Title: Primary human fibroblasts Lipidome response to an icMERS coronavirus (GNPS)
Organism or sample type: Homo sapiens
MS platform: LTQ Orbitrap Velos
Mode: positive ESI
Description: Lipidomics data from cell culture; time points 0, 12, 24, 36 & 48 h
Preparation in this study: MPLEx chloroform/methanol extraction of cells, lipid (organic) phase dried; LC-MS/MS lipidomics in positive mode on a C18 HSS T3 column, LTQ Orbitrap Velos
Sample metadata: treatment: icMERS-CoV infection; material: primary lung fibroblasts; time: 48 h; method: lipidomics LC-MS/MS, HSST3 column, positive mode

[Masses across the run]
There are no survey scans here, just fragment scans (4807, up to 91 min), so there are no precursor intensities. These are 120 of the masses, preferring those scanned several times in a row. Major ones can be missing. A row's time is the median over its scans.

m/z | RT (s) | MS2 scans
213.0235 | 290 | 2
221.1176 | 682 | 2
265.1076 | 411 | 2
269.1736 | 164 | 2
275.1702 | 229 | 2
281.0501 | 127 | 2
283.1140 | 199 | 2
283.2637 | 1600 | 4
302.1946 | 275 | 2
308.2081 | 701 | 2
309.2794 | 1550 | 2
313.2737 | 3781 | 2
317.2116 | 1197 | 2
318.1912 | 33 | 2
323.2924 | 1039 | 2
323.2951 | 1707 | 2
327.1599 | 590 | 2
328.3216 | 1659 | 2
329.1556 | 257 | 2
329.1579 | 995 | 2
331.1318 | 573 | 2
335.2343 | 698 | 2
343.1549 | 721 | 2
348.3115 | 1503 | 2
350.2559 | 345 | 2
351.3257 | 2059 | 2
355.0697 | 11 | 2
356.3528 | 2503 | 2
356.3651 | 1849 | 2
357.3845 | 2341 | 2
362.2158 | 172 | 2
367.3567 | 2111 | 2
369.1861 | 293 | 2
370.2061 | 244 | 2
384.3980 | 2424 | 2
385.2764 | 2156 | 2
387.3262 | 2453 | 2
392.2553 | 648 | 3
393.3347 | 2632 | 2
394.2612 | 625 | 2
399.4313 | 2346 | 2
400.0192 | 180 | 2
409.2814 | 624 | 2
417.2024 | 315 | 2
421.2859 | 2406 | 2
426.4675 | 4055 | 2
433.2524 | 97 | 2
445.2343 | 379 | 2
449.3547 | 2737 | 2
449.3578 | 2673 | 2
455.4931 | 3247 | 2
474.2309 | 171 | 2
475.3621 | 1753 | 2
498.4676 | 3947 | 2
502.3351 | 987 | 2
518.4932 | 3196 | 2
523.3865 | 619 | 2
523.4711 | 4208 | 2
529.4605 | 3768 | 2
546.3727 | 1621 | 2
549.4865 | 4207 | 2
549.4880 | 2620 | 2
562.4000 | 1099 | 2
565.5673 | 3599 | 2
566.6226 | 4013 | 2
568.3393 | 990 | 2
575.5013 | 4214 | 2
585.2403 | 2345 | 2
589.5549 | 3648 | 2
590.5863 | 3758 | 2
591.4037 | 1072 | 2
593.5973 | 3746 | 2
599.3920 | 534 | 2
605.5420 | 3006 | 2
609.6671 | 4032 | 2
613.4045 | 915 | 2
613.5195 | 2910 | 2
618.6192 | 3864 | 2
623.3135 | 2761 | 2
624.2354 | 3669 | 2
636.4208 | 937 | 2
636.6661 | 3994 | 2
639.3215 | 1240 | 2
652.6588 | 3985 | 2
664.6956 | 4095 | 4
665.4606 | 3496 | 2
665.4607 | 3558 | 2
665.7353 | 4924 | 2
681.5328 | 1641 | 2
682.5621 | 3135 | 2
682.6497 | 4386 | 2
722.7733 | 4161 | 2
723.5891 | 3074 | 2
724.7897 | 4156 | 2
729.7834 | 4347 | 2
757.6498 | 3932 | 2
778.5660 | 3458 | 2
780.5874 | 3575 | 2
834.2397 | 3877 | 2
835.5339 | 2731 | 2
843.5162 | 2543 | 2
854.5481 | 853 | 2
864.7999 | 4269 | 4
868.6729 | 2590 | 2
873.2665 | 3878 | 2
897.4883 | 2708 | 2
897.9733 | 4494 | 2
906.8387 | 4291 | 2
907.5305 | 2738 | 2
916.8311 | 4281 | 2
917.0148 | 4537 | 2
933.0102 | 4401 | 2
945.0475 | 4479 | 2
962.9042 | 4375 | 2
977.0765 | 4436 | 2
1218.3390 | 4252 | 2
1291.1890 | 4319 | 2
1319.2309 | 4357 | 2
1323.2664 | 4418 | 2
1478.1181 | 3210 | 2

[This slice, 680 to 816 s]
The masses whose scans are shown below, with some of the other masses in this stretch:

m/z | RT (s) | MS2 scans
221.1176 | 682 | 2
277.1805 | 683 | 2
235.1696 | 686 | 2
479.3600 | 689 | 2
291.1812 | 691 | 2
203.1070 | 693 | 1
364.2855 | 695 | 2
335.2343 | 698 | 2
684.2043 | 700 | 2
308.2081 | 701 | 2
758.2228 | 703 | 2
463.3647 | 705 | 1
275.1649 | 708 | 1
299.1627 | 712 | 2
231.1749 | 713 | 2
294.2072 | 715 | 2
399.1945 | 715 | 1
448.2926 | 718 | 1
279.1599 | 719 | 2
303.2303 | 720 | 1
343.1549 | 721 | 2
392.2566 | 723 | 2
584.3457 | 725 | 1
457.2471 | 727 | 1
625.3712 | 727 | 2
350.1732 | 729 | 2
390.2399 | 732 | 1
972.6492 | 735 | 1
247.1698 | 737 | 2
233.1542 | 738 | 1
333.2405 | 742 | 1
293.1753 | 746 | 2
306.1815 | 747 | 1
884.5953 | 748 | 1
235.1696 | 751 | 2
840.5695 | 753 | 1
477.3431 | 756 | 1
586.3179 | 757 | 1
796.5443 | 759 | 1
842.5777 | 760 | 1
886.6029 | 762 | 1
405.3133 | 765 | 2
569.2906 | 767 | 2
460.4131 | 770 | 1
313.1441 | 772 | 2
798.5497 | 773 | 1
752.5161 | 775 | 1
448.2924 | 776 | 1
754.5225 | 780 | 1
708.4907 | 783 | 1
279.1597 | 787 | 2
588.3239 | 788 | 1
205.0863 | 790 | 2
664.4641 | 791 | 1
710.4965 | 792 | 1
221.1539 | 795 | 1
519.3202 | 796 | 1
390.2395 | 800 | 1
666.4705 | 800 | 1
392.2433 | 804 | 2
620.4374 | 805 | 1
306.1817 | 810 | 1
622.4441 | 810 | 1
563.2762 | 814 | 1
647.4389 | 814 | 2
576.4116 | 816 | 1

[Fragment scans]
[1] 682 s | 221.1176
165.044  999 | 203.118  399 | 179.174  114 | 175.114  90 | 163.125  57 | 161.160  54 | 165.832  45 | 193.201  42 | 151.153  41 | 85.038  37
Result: Ion formula C13H17O3+; adduct and structure open. A better scan would help confirm this. Much of the strong signal is not assigned to this ion.

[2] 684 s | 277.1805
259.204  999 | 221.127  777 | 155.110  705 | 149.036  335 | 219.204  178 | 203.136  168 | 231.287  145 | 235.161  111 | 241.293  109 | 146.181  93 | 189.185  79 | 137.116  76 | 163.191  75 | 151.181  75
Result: Ion formula C17H25O3+; adduct and structure open. A better scan would help confirm this. Much of the strong signal is not assigned to this ion.

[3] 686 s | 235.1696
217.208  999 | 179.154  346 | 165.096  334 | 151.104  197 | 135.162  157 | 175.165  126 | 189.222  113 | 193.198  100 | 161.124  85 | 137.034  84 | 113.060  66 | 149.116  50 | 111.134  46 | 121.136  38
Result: Ion formula C15H23O2+; adduct and structure open. A better scan would help confirm this. Much of the strong signal is not assigned to this ion.

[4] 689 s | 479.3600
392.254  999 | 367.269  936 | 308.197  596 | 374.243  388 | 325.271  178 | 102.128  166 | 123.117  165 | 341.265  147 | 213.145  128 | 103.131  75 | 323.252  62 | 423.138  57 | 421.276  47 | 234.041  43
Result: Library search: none. Formula: undetermined. Fragments with one fitting formula: 123.117 C9H15+, 102.128 C6H16N+.

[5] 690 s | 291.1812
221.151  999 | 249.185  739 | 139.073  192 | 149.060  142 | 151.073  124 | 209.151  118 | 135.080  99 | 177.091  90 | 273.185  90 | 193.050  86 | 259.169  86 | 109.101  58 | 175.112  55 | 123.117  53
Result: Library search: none. Formula candidates: C15H23N4O2+ 0.18. Fragments with one fitting formula: 123.117 C9H15+, 109.101 C8H13+.

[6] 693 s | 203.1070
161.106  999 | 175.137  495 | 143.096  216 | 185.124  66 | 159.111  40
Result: Ion formula probably C13H15O2+. A better scan would help confirm this. Much of the strong signal is not assigned to this ion.

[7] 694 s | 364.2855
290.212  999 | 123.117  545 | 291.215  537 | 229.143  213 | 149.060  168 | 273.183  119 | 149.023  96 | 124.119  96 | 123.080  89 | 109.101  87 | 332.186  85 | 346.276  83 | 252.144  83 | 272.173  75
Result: Ion formula C22H38NO3+; adduct and structure open. A better scan would help confirm this.
Fragment ions:
  109.101: C8H13+
  123.080: C8H11O+
  123.117: C9H15+
  149.023: C8H5O3+
  149.060: C9H9O2+
  290.212: C18H28NO2+ loss of C4H10O
  346.276: C22H36NO2+ loss of H2O

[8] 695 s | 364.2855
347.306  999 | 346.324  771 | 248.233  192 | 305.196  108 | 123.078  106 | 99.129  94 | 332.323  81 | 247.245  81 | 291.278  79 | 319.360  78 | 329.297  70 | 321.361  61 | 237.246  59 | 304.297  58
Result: Ion formula C22H38NO3+; adduct and structure open. A better scan would help confirm this. Much of the strong signal is not assigned to this ion.

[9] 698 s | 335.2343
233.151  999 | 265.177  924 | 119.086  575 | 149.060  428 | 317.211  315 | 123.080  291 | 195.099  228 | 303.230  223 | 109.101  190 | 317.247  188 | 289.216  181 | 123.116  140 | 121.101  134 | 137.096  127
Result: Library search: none. Formula: undetermined. Fragments with one fitting formula: 121.101 C9H13+, 119.086 C9H11+, 109.101 C8H13+.

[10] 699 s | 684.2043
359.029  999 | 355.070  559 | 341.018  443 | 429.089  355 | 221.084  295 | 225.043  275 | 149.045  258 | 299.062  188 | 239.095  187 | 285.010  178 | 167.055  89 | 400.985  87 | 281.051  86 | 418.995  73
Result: Reads as siloxane background ion.

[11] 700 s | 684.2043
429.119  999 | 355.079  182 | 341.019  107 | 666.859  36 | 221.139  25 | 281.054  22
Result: Reads as siloxane background ion. A better scan would help confirm this.

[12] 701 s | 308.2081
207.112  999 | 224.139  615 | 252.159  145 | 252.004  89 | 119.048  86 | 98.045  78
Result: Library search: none. Formula: undetermined.

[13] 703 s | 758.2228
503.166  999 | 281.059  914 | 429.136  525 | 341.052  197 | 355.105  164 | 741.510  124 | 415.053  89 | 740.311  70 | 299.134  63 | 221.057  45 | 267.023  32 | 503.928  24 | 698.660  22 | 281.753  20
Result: Reads as siloxane background ion. A better scan would help confirm this.

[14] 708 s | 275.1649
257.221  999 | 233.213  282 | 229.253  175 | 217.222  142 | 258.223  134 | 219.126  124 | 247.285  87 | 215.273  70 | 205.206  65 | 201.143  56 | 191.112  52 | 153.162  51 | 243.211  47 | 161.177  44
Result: Ion formula C17H23O3+; adduct and structure open. A better scan would help confirm this. Much of the strong signal is not assigned to this ion.

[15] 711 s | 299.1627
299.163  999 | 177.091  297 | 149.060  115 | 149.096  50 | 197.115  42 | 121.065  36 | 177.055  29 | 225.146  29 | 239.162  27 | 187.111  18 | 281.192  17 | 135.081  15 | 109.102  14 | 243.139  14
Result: Ion formula probably C17H24NaO3+. This ion alone may not settle the call.
Fragment ions:
  109.102: C8H13+
  121.065: C8H9O+
  135.081: C9H11O+
  149.060: C9H9O2+
  149.096: C10H13O+
  177.055: C10H9O3+
  177.091: C11H13O2+
  187.111: C13H15O+
  197.115: C9H18NaO3+
  243.139: C16H19O2+
  299.163: C17H24NaO3+ (precursor)

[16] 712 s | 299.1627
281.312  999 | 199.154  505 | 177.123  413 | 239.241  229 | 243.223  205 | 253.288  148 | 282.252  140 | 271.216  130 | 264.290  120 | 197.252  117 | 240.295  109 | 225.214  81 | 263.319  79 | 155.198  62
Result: Ion formula probably C17H24NaO3+. This ion alone may not settle the call. Much of the strong signal is not assigned to this ion.

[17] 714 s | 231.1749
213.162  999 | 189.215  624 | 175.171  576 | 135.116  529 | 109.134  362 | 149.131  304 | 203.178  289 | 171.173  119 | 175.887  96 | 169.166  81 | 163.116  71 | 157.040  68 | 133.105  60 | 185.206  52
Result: Ion formula probably C16H23O+.

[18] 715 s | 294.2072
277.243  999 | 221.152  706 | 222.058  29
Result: Ion formula probably C17H28NO3+. Much of the strong signal is not assigned to this ion.

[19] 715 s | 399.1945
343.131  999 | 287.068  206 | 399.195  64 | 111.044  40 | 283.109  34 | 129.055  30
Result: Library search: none. Formula candidates: C19H31N2O5S+ 0.18; C20H32O6P+ 0.13. Precursor loses C4H8 to 343.131.

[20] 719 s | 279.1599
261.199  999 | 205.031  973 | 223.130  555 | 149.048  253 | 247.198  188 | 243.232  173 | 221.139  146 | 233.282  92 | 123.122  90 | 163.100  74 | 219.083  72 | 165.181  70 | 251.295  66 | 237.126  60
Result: Ion formula C16H23O4+; adduct and structure open. A better scan would help confirm this. Much of the strong signal is not assigned to this ion.

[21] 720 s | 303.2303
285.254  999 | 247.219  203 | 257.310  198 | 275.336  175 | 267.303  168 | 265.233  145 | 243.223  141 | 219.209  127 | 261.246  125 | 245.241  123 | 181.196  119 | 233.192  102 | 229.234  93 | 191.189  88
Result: Ion formula probably C18H32NaO2+. This ion alone may not settle the call. Much of the strong signal is not assigned to this ion.

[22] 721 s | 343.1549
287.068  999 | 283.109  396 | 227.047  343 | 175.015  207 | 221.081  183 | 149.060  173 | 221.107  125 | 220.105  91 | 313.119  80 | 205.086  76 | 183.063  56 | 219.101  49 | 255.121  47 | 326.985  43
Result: Likely calcium adduct ion: CaC14H27N2O5+.

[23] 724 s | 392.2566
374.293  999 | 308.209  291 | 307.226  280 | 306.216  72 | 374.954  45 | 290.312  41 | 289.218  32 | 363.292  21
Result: Ion formula probably C21H34N3O4+. A better scan would help confirm this. Much of the strong signal is not assigned to this ion.

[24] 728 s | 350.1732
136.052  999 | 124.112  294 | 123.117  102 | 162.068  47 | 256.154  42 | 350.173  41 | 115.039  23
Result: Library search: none. Formula candidates: C15H29NO6P+ 0.09. Fragments with one fitting formula: 124.112 C8H14N+, 123.117 C9H15+.

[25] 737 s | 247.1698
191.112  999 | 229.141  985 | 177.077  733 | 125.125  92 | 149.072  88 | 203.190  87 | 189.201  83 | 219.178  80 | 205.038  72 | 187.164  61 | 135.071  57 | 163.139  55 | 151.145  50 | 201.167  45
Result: Ion formula C16H23O2+; adduct and structure open. A better scan would help confirm this. Much of the strong signal is not assigned to this ion.

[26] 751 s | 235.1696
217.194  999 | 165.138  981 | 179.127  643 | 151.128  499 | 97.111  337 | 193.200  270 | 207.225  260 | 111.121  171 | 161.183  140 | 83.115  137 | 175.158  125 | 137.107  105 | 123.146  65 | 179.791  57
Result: Ion formula C15H23O2+; adduct and structure open. A better scan would help confirm this. Much of the strong signal is not assigned to this ion.

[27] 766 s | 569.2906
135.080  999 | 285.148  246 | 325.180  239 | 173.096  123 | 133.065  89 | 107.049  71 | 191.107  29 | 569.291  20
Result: [M+H]+ of C36H40O6; a weak lead is CC(C)(c1ccc(O)cc1)c1ccc(OCC(O)COc2ccc(C(C)(C)c3ccc(OCC4CO4)cc3)cc2)cc1 or something close to it. Class: Benzene and substituted derivatives.
Fragment ions:
  107.049: C7H7O+
  133.065: C9H9O+
  135.080: C9H11O+
  173.096: C12H13O+
  285.148: C18H21O3+
  325.180: C21H25O3+
  569.291: C36H41O6+ (precursor)

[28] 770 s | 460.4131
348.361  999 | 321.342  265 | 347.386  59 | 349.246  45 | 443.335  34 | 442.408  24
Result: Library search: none. Formula candidates: C30H54NO2+ 0.45.

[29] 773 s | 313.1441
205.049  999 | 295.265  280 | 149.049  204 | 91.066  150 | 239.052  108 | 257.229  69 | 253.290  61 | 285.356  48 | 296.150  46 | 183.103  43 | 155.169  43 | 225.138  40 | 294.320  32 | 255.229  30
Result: Ion formula probably C19H21O4+.
Fragment ions:
  183.103: C10H15O3+
  205.049: C11H9O4+

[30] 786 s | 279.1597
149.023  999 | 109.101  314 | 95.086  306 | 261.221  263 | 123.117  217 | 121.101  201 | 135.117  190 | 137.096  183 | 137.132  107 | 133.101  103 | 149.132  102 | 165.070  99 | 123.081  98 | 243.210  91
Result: C16H23O4+; most likely C16H22O4 as [M+H]+. No structure assigned. Class: Benzene and substituted derivatives.
Fragment ions:
  95.086: C7H11+
  109.101: C8H13+
  121.101: C9H13+
  123.081: C8H11O+
  123.117: C9H15+
  133.101: C10H13+
  135.117: C10H15+
  137.096: C9H13O+
  137.132: C10H17+
  149.023: C8H5O3+
  149.132: C11H17+
  165.070: C13H9+
Ranked candidates for C16H22O4 [M+H]+:
  Dibutyl phthalate, CCCCOC(=O)c1ccccc1C(=O)OCCCC (20%)
  Diisobutyl phthalate, CC(C)COC(=O)c1ccccc1C(=O)OCC(C)C (11%)
  MEHP, CCCCC(CC)COC(=O)c1ccccc1C(=O)O (6%)
  Octyl hydrogen phthalate, CCCCCCCCOC(=O)c1ccccc1C(=O)O (4%)
  not listed (59%)

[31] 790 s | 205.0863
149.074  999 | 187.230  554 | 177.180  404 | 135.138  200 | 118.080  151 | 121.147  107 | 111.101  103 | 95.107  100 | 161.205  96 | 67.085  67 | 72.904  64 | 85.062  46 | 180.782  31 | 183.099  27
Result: Ion formula C12H13O3+; adduct and structure open. A better scan would help confirm this. Much of the strong signal is not assigned to this ion.

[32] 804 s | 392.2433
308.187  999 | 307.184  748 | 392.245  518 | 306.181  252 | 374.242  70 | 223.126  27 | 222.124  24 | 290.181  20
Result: Ion formula probably C22H34NO5+. A better scan would help confirm this.
Fragment ions:
  308.187: C17H26NO4+ loss of C5H8O
  392.245: C22H34NO5+ (precursor)

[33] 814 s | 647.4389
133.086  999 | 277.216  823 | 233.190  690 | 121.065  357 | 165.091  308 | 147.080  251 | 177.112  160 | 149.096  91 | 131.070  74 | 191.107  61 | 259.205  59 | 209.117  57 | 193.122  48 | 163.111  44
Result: [M+H]+ of C34H62O11; a weak lead is Oxtoxynol-10, CC(C)(C)CC(C)(C)c1ccc(OCCOCCOCCOCCOCCOCCOCCOCCOCCOCCO)cc1 or something close to it.
Fragment ions:
  121.065: C8H9O+
  131.070: C6H11O3+
  133.086: C6H13O3+
  147.080: C10H11O+
  149.096: C10H13O+
  163.111: C11H15O+
  165.091: C10H13O2+
  177.112: C8H17O4+
  191.107: C12H15O2+
  193.122: C12H17O2+
  209.117: C12H17O3+
  233.190: C16H25O+
  259.205: C18H27O+
  277.216: C18H29O2+
Ranked candidates for C34H62O11 [M+H]+:
  Oxtoxynol-10, CC(C)(C)CC(C)(C)c1ccc(OCCOCCOCCOCCOCCOCCOCCOCCOCCOCCO)cc1 (38%)
  CCCCCCCCc1ccc(OCCOCCOCCOCCOCCOCCOCCOCCOCCOCCO)cc1 (10%)
  CC(C)(C)CC(C)(C)c1ccccc1OCCOCCOCCOCCOCCOCCOCCOCCOCCOCCO (4%)
  not listed (48%)

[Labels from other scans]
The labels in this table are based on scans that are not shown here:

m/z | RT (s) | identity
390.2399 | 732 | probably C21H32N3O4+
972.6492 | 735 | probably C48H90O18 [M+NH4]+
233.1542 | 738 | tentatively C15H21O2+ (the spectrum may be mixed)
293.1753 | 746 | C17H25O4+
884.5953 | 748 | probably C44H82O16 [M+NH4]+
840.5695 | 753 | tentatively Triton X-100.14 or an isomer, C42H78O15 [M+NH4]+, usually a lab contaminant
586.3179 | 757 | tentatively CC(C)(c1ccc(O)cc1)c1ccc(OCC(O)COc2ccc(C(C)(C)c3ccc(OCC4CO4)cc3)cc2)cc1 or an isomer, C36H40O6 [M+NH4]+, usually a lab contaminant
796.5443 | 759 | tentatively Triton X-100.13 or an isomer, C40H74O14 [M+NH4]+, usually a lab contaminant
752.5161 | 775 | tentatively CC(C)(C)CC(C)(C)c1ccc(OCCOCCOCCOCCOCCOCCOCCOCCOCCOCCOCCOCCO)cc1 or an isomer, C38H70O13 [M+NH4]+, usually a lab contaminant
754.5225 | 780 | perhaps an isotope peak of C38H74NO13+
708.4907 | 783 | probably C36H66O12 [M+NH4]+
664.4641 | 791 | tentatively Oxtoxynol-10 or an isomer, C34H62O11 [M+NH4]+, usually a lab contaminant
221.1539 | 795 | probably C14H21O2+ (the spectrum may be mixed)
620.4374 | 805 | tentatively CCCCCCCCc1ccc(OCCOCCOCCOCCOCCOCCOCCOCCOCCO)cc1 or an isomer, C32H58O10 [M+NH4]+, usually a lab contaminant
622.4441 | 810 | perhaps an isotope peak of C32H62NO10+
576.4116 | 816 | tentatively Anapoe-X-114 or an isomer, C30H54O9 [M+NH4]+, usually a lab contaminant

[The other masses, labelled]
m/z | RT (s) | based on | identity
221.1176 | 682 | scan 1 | probably C13H17O3+ (the spectrum may be mixed)
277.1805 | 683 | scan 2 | probably C17H25O3+ (the spectrum may be mixed)
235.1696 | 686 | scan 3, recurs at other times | probably C15H23O2+ (the spectrum may be mixed) (perhaps background, or a peak's tail)
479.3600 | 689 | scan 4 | unknown
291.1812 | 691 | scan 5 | unknown
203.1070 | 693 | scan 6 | tentatively C13H15O2+ (the spectrum may be mixed)
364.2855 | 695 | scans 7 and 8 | probably C22H38NO3+
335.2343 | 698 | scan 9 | unknown
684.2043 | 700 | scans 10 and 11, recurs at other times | probably a siloxane background ion (perhaps background, or a peak's tail)
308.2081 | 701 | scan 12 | unknown
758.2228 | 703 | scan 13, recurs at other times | probably a siloxane background ion (perhaps background, or a peak's tail)
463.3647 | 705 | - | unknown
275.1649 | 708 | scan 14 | probably C17H23O3+ (the spectrum may be mixed)
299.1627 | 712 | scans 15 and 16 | tentatively C17H24NaO3+
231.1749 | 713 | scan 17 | tentatively C16H23O+
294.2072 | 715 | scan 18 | tentatively C17H28NO3+ (the spectrum may be mixed)
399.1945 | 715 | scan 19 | unknown
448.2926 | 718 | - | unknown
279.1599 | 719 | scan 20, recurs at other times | probably C16H23O4+ (the spectrum may be mixed) (perhaps background, or a peak's tail)
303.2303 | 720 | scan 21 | tentatively C18H32NaO2+ (the spectrum may be mixed)
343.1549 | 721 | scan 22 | probably a calcium adduct ion
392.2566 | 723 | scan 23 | tentatively C21H34N3O4+ (the spectrum may be mixed)
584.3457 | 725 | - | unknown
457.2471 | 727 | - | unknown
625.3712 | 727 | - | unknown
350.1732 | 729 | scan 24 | unknown
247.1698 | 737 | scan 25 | probably C16H23O2+ (the spectrum may be mixed)
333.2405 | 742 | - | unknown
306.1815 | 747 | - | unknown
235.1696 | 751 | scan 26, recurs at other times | probably C15H23O2+ (the spectrum may be mixed) (perhaps background, or a peak's tail)
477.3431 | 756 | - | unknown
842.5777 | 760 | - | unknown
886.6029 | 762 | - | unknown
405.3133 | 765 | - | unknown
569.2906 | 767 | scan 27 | tentatively CC(C)(c1ccc(O)cc1)c1ccc(OCC(O)COc2ccc(C(C)(C)c3ccc(OCC4CO4)cc3)cc2)cc1 or an isomer, C36H40O6 [M+H]+, usually a lab contaminant
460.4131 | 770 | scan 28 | unknown
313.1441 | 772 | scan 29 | tentatively C19H21O4+
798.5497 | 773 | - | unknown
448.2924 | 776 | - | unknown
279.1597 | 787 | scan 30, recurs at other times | probably C16H22O4 [M+H]+ (perhaps background, or a peak's tail)
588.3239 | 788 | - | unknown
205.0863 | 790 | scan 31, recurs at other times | probably C12H13O3+ (the spectrum may be mixed) (perhaps background, or a peak's tail)
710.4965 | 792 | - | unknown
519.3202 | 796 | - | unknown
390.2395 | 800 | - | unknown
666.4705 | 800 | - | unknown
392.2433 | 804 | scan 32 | tentatively C22H34NO5+
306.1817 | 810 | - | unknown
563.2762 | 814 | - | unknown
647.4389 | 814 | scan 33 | tentatively Oxtoxynol-10 or an isomer, C34H62O11 [M+H]+, usually a lab contaminant